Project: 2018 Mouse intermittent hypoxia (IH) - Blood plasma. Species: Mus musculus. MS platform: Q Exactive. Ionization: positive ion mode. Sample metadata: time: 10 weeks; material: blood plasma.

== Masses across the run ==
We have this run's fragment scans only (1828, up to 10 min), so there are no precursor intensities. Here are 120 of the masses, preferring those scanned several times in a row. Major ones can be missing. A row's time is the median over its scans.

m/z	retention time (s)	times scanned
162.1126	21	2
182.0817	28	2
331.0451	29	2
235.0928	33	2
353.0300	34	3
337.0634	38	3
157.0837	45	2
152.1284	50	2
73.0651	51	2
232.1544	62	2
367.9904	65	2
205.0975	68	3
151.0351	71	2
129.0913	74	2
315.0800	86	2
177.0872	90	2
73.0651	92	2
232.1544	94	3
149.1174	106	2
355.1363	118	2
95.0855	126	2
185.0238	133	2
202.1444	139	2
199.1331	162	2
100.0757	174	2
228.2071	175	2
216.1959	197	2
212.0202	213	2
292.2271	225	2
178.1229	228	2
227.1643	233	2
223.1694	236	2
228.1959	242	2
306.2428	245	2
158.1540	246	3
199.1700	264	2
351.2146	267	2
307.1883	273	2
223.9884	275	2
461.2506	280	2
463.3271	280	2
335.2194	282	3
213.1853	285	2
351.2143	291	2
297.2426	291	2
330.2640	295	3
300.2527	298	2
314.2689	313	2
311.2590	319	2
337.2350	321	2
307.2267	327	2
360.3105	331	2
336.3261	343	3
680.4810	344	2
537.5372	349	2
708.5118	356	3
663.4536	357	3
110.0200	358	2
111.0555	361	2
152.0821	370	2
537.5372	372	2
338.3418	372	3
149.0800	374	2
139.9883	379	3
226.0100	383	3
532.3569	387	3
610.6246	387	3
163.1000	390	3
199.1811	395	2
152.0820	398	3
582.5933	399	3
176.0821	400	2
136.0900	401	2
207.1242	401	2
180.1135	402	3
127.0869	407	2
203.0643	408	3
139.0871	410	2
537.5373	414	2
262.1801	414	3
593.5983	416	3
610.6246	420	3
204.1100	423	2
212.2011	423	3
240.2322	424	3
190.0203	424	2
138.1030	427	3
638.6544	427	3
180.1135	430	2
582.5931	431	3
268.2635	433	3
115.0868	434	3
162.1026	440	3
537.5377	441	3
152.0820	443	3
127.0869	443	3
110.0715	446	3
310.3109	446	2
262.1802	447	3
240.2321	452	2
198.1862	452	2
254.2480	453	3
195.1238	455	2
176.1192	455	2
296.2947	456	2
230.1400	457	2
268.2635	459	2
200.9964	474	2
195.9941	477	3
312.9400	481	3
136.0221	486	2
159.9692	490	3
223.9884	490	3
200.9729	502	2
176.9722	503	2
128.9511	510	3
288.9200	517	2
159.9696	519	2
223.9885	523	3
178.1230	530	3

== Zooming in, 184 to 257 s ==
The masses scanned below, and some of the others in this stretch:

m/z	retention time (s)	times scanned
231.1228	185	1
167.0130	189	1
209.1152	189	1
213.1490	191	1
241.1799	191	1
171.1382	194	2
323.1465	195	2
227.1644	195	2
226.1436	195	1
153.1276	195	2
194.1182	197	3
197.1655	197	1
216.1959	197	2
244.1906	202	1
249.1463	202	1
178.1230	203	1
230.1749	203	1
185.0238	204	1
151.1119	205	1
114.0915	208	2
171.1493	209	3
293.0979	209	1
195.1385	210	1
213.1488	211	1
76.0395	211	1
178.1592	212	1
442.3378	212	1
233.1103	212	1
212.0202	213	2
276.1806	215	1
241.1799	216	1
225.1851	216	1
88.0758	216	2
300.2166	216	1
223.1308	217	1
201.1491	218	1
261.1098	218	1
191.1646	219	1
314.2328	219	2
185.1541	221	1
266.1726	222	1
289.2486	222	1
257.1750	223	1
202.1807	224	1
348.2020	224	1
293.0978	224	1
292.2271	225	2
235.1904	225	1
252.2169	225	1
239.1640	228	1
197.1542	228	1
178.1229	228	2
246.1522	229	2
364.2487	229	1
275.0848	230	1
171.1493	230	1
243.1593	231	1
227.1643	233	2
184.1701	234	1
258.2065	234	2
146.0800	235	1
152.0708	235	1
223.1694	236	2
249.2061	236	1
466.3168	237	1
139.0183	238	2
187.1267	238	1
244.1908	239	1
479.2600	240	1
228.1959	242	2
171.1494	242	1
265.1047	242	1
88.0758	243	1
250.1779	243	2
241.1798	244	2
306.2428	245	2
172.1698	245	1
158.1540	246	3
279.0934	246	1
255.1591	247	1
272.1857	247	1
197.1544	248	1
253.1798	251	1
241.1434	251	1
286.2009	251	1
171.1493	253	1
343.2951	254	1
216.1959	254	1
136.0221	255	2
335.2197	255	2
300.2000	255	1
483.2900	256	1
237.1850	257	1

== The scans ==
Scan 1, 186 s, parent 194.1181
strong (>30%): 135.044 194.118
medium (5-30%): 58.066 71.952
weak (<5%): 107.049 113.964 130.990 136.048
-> The ion is C11H16NO2+.
Annotated peaks: 194.118 C11H16NO2+ precursor; 135.044 C8H7O2+ (loss of C3H9N); 107.049 C7H7O+ (loss of C4H9NO); 58.066 C3H8N+ (loss of C8H8O2)

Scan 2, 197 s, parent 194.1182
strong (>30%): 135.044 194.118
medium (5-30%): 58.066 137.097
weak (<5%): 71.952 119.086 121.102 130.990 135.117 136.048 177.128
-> The ion is C11H16NO2+.
Annotated peaks: 194.118 C11H16NO2+ precursor; 137.097 C9H13O+ (loss of C2H3NO); 135.117 C10H15+ (loss of CHNO2); 135.044 C8H7O2+ (loss of C3H9N); 121.102 C9H13+ (loss of C2H3NO2); 119.086 C9H11+ (loss of C2H5NO2); 58.066 C3H8N+ (loss of C8H8O2)

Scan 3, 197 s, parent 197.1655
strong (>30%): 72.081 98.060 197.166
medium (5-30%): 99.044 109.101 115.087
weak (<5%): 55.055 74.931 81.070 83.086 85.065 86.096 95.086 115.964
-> Likely formula C11H20N2O ([M+H]+, ion C11H21N2O+).
Annotated peaks: 197.166 C11H21N2O+ precursor; 115.087 C5H11N2O+ (loss of C6H10); 109.101 C8H13+ (loss of C3H8N2O); 98.060 C5H8NO+ (loss of C6H13N); 95.086 C7H11+ (loss of C4H10N2O); 86.096 C5H12N+ (loss of C6H9NO); 85.065 C5H9O+ (loss of C6H12N2); 83.086 C6H11+ (loss of C5H10N2O); 81.070 C6H9+ (loss of C5H12N2O); 72.081 C4H10N+ (loss of C7H11NO); 55.055 C4H7+ (loss of C7H14N2O)
Candidates for C11H20N2O [M+H]+, with the chance of each: N-cyclohexyl-1-pyrrolidinecarboxamide, O=C(NC1CCCCC1)N1CCCC1 10%; something else 90%

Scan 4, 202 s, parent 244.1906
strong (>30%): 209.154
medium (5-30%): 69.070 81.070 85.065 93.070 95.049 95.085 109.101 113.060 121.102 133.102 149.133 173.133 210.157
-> Likely formula C13H22O3 ([M+NH4]+, ion C13H26NO3+).
Annotated peaks: 209.154 C13H21O2+ (loss of H2O + NH3); 173.133 C13H17+; 149.133 C11H17+; 133.102 C10H13+; 121.102 C9H13+; 113.060 C6H9O2+ (loss of C7H17NO); 109.101 C8H13+ (loss of C5H13NO3); 95.085 C7H11+ (loss of C6H15NO3); 95.049 C6H7O+; 93.070 C7H9+; 85.065 C5H9O+ (loss of C8H17NO2); 81.070 C6H9+ (loss of C7H17NO3); 69.070 C5H9+ (loss of C8H17NO3)
Candidates for C13H22O3 [M+NH4]+, with the chance of each: tridecane-2,5,12-trione, CC(=O)CCCCCCC(=O)CCC(C)=O 11%; something else 89%

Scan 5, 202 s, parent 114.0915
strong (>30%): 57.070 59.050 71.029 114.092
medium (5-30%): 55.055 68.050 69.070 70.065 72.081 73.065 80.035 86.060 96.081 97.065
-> Likely formula C6H11NO ([M+H]+, ion C6H12NO+).
Annotated peaks: 114.092 C6H12NO+ precursor; 97.065 C6H9O+ (loss of NH3); 96.081 C6H10N+ (loss of H2O); 86.060 C4H8NO+ (loss of C2H4); 73.065 C4H9O+ (loss of C2H3N); 72.081 C4H10N+ (loss of C2H2O); 70.065 C4H8N+ (loss of C2H4O); 69.070 C5H9+ (loss of CH3NO); 68.050 C4H6N+ (loss of C2H6O); 59.050 C3H7O+ (loss of C3H5N); 57.070 C4H9+ (loss of C2H3NO); 55.055 C4H7+ (loss of C2H5NO)

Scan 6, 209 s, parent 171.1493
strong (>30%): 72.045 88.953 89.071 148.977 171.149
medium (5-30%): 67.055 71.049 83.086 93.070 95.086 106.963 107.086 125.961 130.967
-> The ion is C9H19N2O+.
Annotated peaks: 171.149 C9H19N2O+ precursor; 107.086 C8H11+; 95.086 C7H11+ (loss of C2H8N2O); 93.070 C7H9+; 89.071 C3H9N2O+ (loss of C6H10); 83.086 C6H11+ (loss of C3H8N2O); 72.045 C3H6NO+ (loss of C6H13N); 71.049 C4H7O+ (loss of C5H12N2); 67.055 C5H7+ (loss of C4H12N2O)
Candidates for C9H18N2O [M+H]+, with the chance of each: 3-Cyclohexyl-1,1-dimethylurea, CN(C)C(=O)NC1CCCCC1 37%; something else 63%

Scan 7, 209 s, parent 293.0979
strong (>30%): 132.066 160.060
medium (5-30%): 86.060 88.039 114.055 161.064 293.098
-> Putatively EDTA (C10H16N2O8, [M+H]+): O=C(O)CN(CCN(CC(=O)O)CC(=O)O)CC(=O)O Isomers are not excluded. Compound class: Organic acids and derivatives > Carboxylic acids and derivatives.
Annotated peaks: 293.098 C10H17N2O8+ precursor; 160.060 C6H10NO4+ (loss of C4H7NO4); 132.066 C5H10NO3+ (loss of C5H7NO5); 114.055 C5H8NO2+ (loss of C5H9NO6); 88.039 C3H6NO2+; 86.060 C4H8NO+

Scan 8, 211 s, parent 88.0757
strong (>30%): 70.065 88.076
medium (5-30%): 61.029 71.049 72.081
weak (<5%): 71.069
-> Likely formula C4H9NO ([M+H]+, ion C4H10NO+).
Annotated peaks: 88.076 C4H10NO+ precursor; 71.049 C4H7O+ (loss of NH3); 70.065 C4H8N+ (loss of H2O)
Candidates for C4H9NO [M+H]+, with the chance of each: Isobutyramide, CC(C)C(N)=O 38%; 3-aminobutan-2-one, CC(=O)C(C)N 5%; something else 57%

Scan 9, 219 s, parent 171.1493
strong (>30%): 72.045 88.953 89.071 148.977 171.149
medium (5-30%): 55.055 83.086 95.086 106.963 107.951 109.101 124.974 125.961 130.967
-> The ion is C9H19N2O+.
Annotated peaks: 171.149 C9H19N2O+ precursor; 109.101 C8H13+ (loss of CH6N2O); 95.086 C7H11+ (loss of C2H8N2O); 89.071 C3H9N2O+ (loss of C6H10); 83.086 C6H11+ (loss of C3H8N2O); 72.045 C3H6NO+ (loss of C6H13N); 55.055 C4H7+ (loss of C5H12N2O)
Candidates for C9H18N2O [M+H]+, with the chance of each: 3-Cyclohexyl-1,1-dimethylurea, CN(C)C(=O)NC1CCCCC1 38%; something else 62%

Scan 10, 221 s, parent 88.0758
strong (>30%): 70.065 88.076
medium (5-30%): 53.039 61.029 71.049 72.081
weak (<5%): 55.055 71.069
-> The ion is C4H10NO+.
Annotated peaks: 88.076 C4H10NO+ precursor; 71.049 C4H7O+ (loss of NH3); 70.065 C4H8N+ (loss of H2O); 53.039 C4H5+ (loss of H2O + NH3)

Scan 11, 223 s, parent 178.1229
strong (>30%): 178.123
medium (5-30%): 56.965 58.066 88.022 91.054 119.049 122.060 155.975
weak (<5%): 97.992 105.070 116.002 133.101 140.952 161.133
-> Likely formula C11H15NO ([M+H]+, ion C11H16NO+).
Annotated peaks: 178.123 C11H16NO+ precursor; 133.101 C10H13+ (loss of CH3NO); 122.060 C7H8NO+ (loss of C4H8); 119.049 C8H7O+ (loss of C3H9N); 105.070 C8H9+ (loss of C3H7NO); 91.054 C7H7+ (loss of C4H9NO); 58.066 C3H8N+ (loss of C8H8O)

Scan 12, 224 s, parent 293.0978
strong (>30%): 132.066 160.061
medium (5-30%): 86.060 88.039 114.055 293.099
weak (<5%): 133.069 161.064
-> [M+H]+, C10H16N2O8, O=C(O)CN(CCN(CC(=O)O)CC(=O)O)CC(=O)O, EDTA [level 2]. (Organic acids and derivatives > Carboxylic acids and derivatives).
Annotated peaks: 293.099 C10H17N2O8+ precursor; 160.061 C6H10NO4+ (loss of C4H7NO4); 132.066 C5H10NO3+ (loss of C5H7NO5); 114.055 C5H8NO2+ (loss of C5H9NO6); 88.039 C3H6NO2+; 86.060 C4H8NO+

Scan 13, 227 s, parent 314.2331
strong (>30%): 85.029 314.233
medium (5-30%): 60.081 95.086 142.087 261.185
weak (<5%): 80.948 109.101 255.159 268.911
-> [M+H]+ of CAR 10:1, C17H31NO4 (rule-based lipid annotation). The chain is known only by its carbons and double bonds.
Annotated peaks: 314.233 C17H32NO4+ precursor; 261.185 C17H25O2+ (loss of 2 H2O + NH3); 255.159 C14H23O4+ (loss of C3H9N); 142.087 C7H12NO2+ (loss of C10H20O2); 109.101 C8H13+; 95.086 C7H11+; 85.029 C4H5O2+; 60.081 C3H10N+

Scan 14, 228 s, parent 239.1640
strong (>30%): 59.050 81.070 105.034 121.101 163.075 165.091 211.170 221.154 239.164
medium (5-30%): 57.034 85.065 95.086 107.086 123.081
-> The ion is C14H23O3+.
Annotated peaks: 239.164 C14H23O3+ precursor; 221.154 C14H21O2+ (loss of H2O); 211.170 C13H23O2+ (loss of CO); 165.091 C10H13O2+ (loss of C4H10O); 123.081 C8H11O+ (loss of C6H12O2); 121.101 C9H13+ (loss of C5H10O3); 107.086 C8H11+ (loss of C6H12O3); 105.034 C7H5O+; 95.086 C7H11+ (loss of C7H12O3); 85.065 C5H9O+ (loss of C9H14O2); 81.070 C6H9+ (loss of C8H14O3); 59.050 C3H7O+ (loss of C11H16O2); 57.034 C3H5O+ (loss of C11H18O2)

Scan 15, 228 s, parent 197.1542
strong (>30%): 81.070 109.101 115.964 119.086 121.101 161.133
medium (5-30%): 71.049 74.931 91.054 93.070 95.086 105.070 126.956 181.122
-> The ion is C12H21O2+.
Annotated peaks: 181.122 C11H17O2+ (loss of CH4); 161.133 C12H17+ (loss of 2 H2O); 121.101 C9H13+ (loss of C3H8O2); 119.086 C9H11+; 109.101 C8H13+ (loss of C4H8O2); 105.070 C8H9+; 95.086 C7H11+ (loss of C5H10O2); 93.070 C7H9+ (loss of C5H12O2); 91.054 C7H7+; 81.070 C6H9+ (loss of C6H12O2); 71.049 C4H7O+ (loss of C8H14O)

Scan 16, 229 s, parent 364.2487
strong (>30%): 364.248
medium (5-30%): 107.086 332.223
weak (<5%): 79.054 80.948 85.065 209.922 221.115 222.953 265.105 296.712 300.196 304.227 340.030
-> The ion is C21H34NO4+.
Annotated peaks: 364.248 C21H34NO4+ precursor; 332.223 C20H30NO3+ (loss of CH4O); 304.227 C19H30NO2+ (loss of C2H4O2); 300.196 C19H26NO2+; 107.086 C8H11+; 85.065 C5H9O+; 79.054 C6H7+

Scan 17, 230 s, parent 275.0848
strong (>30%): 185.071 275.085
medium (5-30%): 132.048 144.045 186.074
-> Ion C14H15N2O2S+; neutral C14H14N2O2S, RDBE 9; structure open.
Annotated peaks: 275.085 C14H15N2O2S+ precursor; 185.071 C11H9N2O+ (loss of C3H6OS); 144.045 C9H6NO+ (loss of C5H9NOS); 132.048 C5H10NOS+ (loss of C9H5NO)

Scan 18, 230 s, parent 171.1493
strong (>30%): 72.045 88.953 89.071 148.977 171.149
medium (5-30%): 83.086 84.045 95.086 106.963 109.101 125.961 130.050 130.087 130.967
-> The ion is C9H19N2O+.
Annotated peaks: 171.149 C9H19N2O+ precursor; 109.101 C8H13+ (loss of CH6N2O); 95.086 C7H11+ (loss of C2H8N2O); 89.071 C3H9N2O+ (loss of C6H10); 84.045 C4H6NO+ (loss of C5H13N); 83.086 C6H11+ (loss of C3H8N2O); 72.045 C3H6NO+ (loss of C6H13N)
Candidates for C9H18N2O [M+H]+, with the chance of each: 3-Cyclohexyl-1,1-dimethylurea, CN(C)C(=O)NC1CCCCC1 38%; something else 62%

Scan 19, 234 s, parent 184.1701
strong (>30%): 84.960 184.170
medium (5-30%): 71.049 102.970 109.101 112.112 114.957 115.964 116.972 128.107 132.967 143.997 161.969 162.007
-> Ion formula probably C11H22NO+. Another ion of the same compound would help confirm this. Much of the strong signal is not assigned to this ion.

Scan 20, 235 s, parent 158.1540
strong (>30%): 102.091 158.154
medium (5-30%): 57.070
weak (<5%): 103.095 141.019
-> Likely formula C9H19NO ([M+H]+, ion C9H20NO+).
Annotated peaks: 158.154 C9H20NO+ precursor; 102.091 C5H12NO+ (loss of C4H8); 57.070 C4H9+ (loss of C5H11NO)

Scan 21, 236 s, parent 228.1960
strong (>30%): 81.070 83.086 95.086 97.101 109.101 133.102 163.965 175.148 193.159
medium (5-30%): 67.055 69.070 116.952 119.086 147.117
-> The ion is C13H26NO2+.
Annotated peaks: 193.159 C13H21O+ (loss of H2O + NH3); 175.148 C13H19+ (loss of 2 H2O + NH3); 147.117 C11H15+; 133.102 C10H13+; 119.086 C9H11+; 109.101 C8H13+ (loss of C5H13NO2); 97.101 C7H13+ (loss of C6H13NO2); 95.086 C7H11+ (loss of C6H15NO2); 83.086 C6H11+ (loss of C7H15NO2); 81.070 C6H9+ (loss of C7H17NO2); 69.070 C5H9+ (loss of C8H17NO2); 67.055 C5H7+ (loss of C8H19NO2)

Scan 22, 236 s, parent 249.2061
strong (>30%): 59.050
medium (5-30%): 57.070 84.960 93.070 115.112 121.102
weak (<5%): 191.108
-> The ion is C13H29O4+. Class: Organooxygen compounds.
Annotated peaks: 121.102 C9H13+; 115.112 C7H15O+ (loss of C6H14O3); 93.070 C7H9+; 59.050 C3H7O+ (loss of C10H22O3); 57.070 C4H9+ (loss of C9H20O4)

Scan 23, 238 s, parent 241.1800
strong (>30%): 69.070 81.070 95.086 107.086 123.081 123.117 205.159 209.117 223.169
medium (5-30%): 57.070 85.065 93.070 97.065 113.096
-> The ion is C14H25O3+.
Annotated peaks: 223.169 C14H23O2+ (loss of H2O); 205.159 C14H21O+ (loss of 2 H2O); 123.117 C9H15+ (loss of C5H10O3); 123.081 C8H11O+ (loss of C6H14O2); 113.096 C7H13O+ (loss of C7H12O2); 107.086 C8H11+ (loss of C6H14O3); 97.065 C6H9O+ (loss of C8H16O2); 95.086 C7H11+ (loss of C7H14O3); 93.070 C7H9+ (loss of C7H16O3); 85.065 C5H9O+ (loss of C9H16O2); 81.070 C6H9+ (loss of C8H16O3); 69.070 C5H9+ (loss of C9H16O3); 57.070 C4H9+ (loss of C10H16O3)

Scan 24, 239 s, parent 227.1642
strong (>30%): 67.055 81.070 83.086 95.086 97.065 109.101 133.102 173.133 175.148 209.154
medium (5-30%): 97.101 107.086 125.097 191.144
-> The ion is C13H23O3+.
Annotated peaks: 209.154 C13H21O2+ (loss of H2O); 191.144 C13H19O+ (loss of 2 H2O); 173.133 C13H17+ (loss of 3 H2O); 133.102 C10H13+; 125.097 C8H13O+ (loss of C5H10O2); 109.101 C8H13+ (loss of C5H10O3); 107.086 C8H11+ (loss of C5H12O3); 97.101 C7H13+ (loss of C6H10O3); 97.065 C6H9O+ (loss of C7H14O2); 95.086 C7H11+ (loss of C6H12O3); 83.086 C6H11+ (loss of C7H12O3); 81.070 C6H9+ (loss of C7H14O3); 67.055 C5H7+ (loss of C8H16O3)

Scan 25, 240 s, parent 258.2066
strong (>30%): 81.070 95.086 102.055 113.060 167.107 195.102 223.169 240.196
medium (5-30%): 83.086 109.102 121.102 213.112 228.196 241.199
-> The ion is C14H28NO3+.
Annotated peaks: 240.196 C14H26NO2+ (loss of H2O); 228.196 C13H26NO2+ (loss of CH2O); 223.169 C14H23O2+ (loss of H2O + NH3); 121.102 C9H13+; 113.060 C6H9O2+ (loss of C8H19NO); 109.102 C8H13+ (loss of C6H15NO3); 102.055 C4H8NO2+ (loss of C10H20O); 95.086 C7H11+ (loss of C7H17NO3); 83.086 C6H11+ (loss of C8H17NO3); 81.070 C6H9+ (loss of C8H19NO3)

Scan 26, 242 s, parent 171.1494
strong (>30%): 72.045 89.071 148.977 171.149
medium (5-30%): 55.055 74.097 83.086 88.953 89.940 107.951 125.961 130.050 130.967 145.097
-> The ion is C9H19N2O+.
Annotated peaks: 171.149 C9H19N2O+ precursor; 89.071 C3H9N2O+ (loss of C6H10); 83.086 C6H11+ (loss of C3H8N2O); 74.097 C4H12N+ (loss of C5H7NO); 72.045 C3H6NO+ (loss of C6H13N); 55.055 C4H7+ (loss of C5H12N2O)
Candidates for C9H18N2O [M+H]+, with the chance of each: 3-Cyclohexyl-1,1-dimethylurea, CN(C)C(=O)NC1CCCCC1 38%; something else 62%

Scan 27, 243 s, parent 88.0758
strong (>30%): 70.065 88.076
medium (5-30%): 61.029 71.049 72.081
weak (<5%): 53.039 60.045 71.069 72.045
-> Likely formula C4H9NO ([M+H]+, ion C4H10NO+).
Annotated peaks: 88.076 C4H10NO+ precursor; 72.045 C3H6NO+ (loss of CH4); 71.049 C4H7O+ (loss of NH3); 70.065 C4H8N+ (loss of H2O); 60.045 C2H6NO+ (loss of C2H4); 53.039 C4H5+ (loss of H2O + NH3)
Candidates for C4H9NO [M+H]+, with the chance of each: Isobutyramide, CC(C)C(N)=O 38%; 3-aminobutan-2-one, CC(=O)C(C)N 5%; something else 57%

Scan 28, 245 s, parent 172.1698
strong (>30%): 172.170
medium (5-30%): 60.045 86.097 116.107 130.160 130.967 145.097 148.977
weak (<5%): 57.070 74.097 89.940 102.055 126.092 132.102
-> Likely formula C10H21NO ([M+H]+, ion C10H22NO+).
Annotated peaks: 172.170 C10H22NO+ precursor; 130.160 C8H20N+ (loss of C2H2O); 116.107 C6H14NO+ (loss of C4H8); 86.097 C5H12N+ (loss of C5H10O); 74.097 C4H12N+ (loss of C6H10O); 60.045 C2H6NO+ (loss of C8H16); 57.070 C4H9+ (loss of C6H13NO)
Candidates for C10H21NO [M+H]+, with the chance of each: N,N-Dibutylacetamide, CCCCN(CCCC)C(C)=O 36%; something else 64%

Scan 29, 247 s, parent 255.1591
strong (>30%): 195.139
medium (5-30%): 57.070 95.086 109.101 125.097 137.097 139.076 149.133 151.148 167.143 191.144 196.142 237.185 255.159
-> The ion is C14H23O4+.
Annotated peaks: 255.159 C14H23O4+ precursor; 195.139 C12H19O2+ (loss of C2H4O2); 191.144 C13H19O+ (loss of CH2O2 + H2O); 167.143 C11H19O+ (loss of C3H4O3); 151.148 C11H19+ (loss of C3H4O4); 149.133 C11H17+ (loss of C3H6O4); 139.076 C8H11O2+ (loss of C6H12O2); 137.097 C9H13O+ (loss of C5H10O3); 125.097 C8H13O+ (loss of C6H10O3); 109.101 C8H13+ (loss of C6H10O4); 95.086 C7H11+ (loss of C7H12O4); 57.070 C4H9+ (loss of C10H14O4)

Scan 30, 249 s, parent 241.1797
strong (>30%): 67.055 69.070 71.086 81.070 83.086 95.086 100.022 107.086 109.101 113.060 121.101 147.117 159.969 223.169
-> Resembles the [M+H-H2O]+ spectrum of 8-hydroxy-8-(3-octyloxiran-2-yl)octanoic acid (CCCCCCCCC1OC1C(O)CCCCCCC(=O)O, m/z 297.2424); the precursor differs by -C4H8. (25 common, 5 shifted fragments) That gives C14H25O3+. The formula is firmer than the structure.
Annotated peaks: 223.169 C14H23O2+ (loss of H2O); 147.117 C11H15+; 121.101 C9H13+ (loss of C5H12O3); 109.101 C8H13+ (loss of C6H12O3); 107.086 C8H11+ (loss of C6H14O3); 95.086 C7H11+ (loss of C7H14O3); 83.086 C6H11+ (loss of C8H14O3); 81.070 C6H9+ (loss of C8H16O3); 71.086 C5H11+ (loss of C9H14O3); 69.070 C5H9+ (loss of C9H16O3); 67.055 C5H7+ (loss of C9H18O3)

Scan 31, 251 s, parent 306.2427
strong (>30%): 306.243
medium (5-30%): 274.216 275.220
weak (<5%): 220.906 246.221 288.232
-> The ion is C19H32NO2+.
Annotated peaks: 306.243 C19H32NO2+ precursor; 288.232 C19H30NO+ (loss of H2O); 274.216 C18H28NO+ (loss of CH4O); 246.221 C17H28N+ (loss of C2H4O2)

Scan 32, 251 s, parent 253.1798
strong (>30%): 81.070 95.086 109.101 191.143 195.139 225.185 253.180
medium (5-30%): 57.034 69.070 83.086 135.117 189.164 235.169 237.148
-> The ion is C15H25O3+.
Annotated peaks: 253.180 C15H25O3+ precursor; 237.148 C14H21O3+ (loss of CH4); 235.169 C15H23O2+ (loss of H2O); 225.185 C14H25O2+ (loss of CO); 195.139 C12H19O2+ (loss of C3H6O); 191.143 C13H19O+ (loss of C2H6O2); 189.164 C14H21+ (loss of CH2O2 + H2O); 135.117 C10H15+ (loss of C5H10O3); 109.101 C8H13+ (loss of C7H12O3); 95.086 C7H11+ (loss of C8H14O3); 83.086 C6H11+ (loss of C9H14O3); 81.070 C6H9+ (loss of C9H16O3); 69.070 C5H9+ (loss of C10H16O3); 57.034 C3H5O+ (loss of C12H20O2)

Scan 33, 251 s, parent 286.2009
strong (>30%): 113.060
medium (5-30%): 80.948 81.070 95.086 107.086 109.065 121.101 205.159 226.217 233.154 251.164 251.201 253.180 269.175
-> The ion is C15H28NO4+.
Annotated peaks: 269.175 C15H25O4+ (loss of NH3); 251.164 C15H23O3+ (loss of H2O + NH3); 233.154 C15H21O2+ (loss of 2 H2O + NH3); 205.159 C14H21O+; 121.101 C9H13+ (loss of C6H15NO4); 113.060 C6H9O2+ (loss of C9H19NO2); 109.065 C7H9O+ (loss of C8H19NO3); 107.086 C8H11+ (loss of C7H17NO4); 95.086 C7H11+ (loss of C8H17NO4); 81.070 C6H9+

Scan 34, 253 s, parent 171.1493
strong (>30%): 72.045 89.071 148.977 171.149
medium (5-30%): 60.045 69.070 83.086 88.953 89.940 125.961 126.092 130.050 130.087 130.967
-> The ion is C9H19N2O+.
Annotated peaks: 171.149 C9H19N2O+ precursor; 126.092 C7H12NO+ (loss of C2H7N); 89.071 C3H9N2O+ (loss of C6H10); 83.086 C6H11+ (loss of C3H8N2O); 72.045 C3H6NO+ (loss of C6H13N); 69.070 C5H9+ (loss of C4H10N2O); 60.045 C2H6NO+ (loss of C7H13N)
Candidates for C9H18N2O [M+H]+, with the chance of each: 3-Cyclohexyl-1,1-dimethylurea, CN(C)C(=O)NC1CCCCC1 38%; something else 62%

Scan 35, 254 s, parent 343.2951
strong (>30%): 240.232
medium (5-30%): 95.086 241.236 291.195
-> The ion is C19H39N2O3+. Class: Carboxylic acids and derivatives.
Annotated peaks: 240.232 C15H30NO+ (loss of C4H9NO2); 95.086 C7H11+

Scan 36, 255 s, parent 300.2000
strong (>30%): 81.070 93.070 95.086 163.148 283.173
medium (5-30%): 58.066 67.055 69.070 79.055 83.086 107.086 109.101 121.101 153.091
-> The ion is C16H30NO2S+.
Annotated peaks: 283.173 C16H27O2S+ (loss of NH3); 163.148 C12H19+ (loss of C4H11NO2S); 153.091 C9H13O2+ (loss of C7H17NS); 121.101 C9H13+ (loss of C7H17NO2S); 109.101 C8H13+ (loss of C8H17NO2S); 107.086 C8H11+ (loss of C8H19NO2S); 95.086 C7H11+; 93.070 C7H9+; 83.086 C6H11+; 81.070 C6H9+; 79.055 C6H7+; 69.070 C5H9+; 67.055 C5H7+; 58.066 C3H8N+

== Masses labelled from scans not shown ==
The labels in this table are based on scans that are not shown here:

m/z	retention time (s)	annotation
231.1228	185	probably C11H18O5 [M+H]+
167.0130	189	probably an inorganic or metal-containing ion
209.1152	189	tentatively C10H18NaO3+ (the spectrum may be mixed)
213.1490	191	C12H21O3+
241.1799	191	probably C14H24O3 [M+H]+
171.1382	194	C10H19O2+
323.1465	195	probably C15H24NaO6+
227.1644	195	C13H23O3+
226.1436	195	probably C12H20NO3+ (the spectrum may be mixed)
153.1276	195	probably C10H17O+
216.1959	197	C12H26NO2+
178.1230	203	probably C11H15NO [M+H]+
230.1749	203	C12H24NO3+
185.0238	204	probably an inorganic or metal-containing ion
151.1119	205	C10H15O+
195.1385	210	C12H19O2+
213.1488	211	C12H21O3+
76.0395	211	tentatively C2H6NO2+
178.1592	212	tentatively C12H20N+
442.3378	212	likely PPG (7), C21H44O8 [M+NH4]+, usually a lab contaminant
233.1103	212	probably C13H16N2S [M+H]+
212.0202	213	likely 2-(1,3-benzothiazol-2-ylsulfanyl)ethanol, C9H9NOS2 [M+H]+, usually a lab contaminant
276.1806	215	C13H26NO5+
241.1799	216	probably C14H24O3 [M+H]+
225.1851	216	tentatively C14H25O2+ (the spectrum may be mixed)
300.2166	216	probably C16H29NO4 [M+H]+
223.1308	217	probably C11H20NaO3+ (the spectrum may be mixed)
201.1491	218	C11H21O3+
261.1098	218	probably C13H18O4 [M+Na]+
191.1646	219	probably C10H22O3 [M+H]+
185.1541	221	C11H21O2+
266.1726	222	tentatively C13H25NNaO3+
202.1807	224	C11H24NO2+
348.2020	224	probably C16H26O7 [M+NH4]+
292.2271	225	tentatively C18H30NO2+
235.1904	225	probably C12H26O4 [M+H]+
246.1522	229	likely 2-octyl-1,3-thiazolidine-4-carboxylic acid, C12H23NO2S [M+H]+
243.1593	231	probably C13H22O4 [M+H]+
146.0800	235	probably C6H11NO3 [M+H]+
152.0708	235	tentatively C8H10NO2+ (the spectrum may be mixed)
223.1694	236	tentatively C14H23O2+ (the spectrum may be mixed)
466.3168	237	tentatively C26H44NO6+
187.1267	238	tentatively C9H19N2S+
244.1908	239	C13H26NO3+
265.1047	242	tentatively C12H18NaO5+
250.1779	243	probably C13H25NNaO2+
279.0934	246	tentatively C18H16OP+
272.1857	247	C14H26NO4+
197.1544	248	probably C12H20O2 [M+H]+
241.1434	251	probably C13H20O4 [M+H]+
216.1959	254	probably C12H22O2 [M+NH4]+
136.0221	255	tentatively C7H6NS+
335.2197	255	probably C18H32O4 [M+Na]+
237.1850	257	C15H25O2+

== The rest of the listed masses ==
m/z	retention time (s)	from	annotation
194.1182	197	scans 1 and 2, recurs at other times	C11H16NO2+ (perhaps background, or a peak's tail)
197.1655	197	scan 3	probably C11H20N2O [M+H]+
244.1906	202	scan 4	probably C13H22O3 [M+NH4]+
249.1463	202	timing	probably [M+Na]+ of the molecule that gives 244.1906 (C13H22O3)
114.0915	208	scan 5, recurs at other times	probably C6H11NO [M+H]+ (perhaps background, or a peak's tail)
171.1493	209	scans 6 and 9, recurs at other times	C9H19N2O+ (perhaps background, or a peak's tail)
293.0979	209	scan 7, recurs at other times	putatively EDTA, C10H16N2O8 [M+H]+, usually a lab contaminant (perhaps background, or a peak's tail)
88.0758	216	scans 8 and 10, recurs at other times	probably C4H9NO [M+H]+ (perhaps background, or a peak's tail)
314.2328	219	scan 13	CAR 10:1, C17H31NO4 [M+H]+
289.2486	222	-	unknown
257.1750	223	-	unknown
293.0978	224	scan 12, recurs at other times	putatively EDTA, C10H16N2O8 [M+H]+, usually a lab contaminant (perhaps background, or a peak's tail)
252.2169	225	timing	probably [M+NH4]+ of the molecule that gives 235.1904 (C12H26O4)
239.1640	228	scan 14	C14H23O3+
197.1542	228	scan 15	C12H21O2+
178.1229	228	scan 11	probably C11H15NO [M+H]+
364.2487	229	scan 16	C21H34NO4+
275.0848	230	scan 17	C14H15N2O2S+
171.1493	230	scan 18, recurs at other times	C9H19N2O+ (perhaps background, or a peak's tail)
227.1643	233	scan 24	C13H23O3+
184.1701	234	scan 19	tentatively C11H22NO+ (the spectrum may be mixed)
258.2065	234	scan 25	C14H28NO3+
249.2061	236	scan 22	C13H29O4+
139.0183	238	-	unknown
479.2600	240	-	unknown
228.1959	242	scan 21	C13H26NO2+
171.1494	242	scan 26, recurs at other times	C9H19N2O+ (perhaps background, or a peak's tail)
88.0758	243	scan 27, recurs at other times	probably C4H9NO [M+H]+ (perhaps background, or a peak's tail)
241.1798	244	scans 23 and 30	C14H25O3+
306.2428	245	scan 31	C19H32NO2+
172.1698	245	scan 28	probably C10H21NO [M+H]+
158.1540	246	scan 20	probably C9H19NO [M+H]+
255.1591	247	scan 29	C14H23O4+
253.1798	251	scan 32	C15H25O3+
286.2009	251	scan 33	C15H28NO4+
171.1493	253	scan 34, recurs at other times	C9H19N2O+ (perhaps background, or a peak's tail)
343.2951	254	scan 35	C19H39N2O3+
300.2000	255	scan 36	C16H30NO2S+
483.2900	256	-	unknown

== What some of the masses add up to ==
- At 202 s, 2 masses probably come from one molecule, C13H22O3: 244.1906 [M+NH4]+ and 249.1463 [M+Na]+.
- At 225 s, 2 masses probably come from one molecule, C12H26O4: 235.1904 [M+H]+ and 252.2169 [M+NH4]+.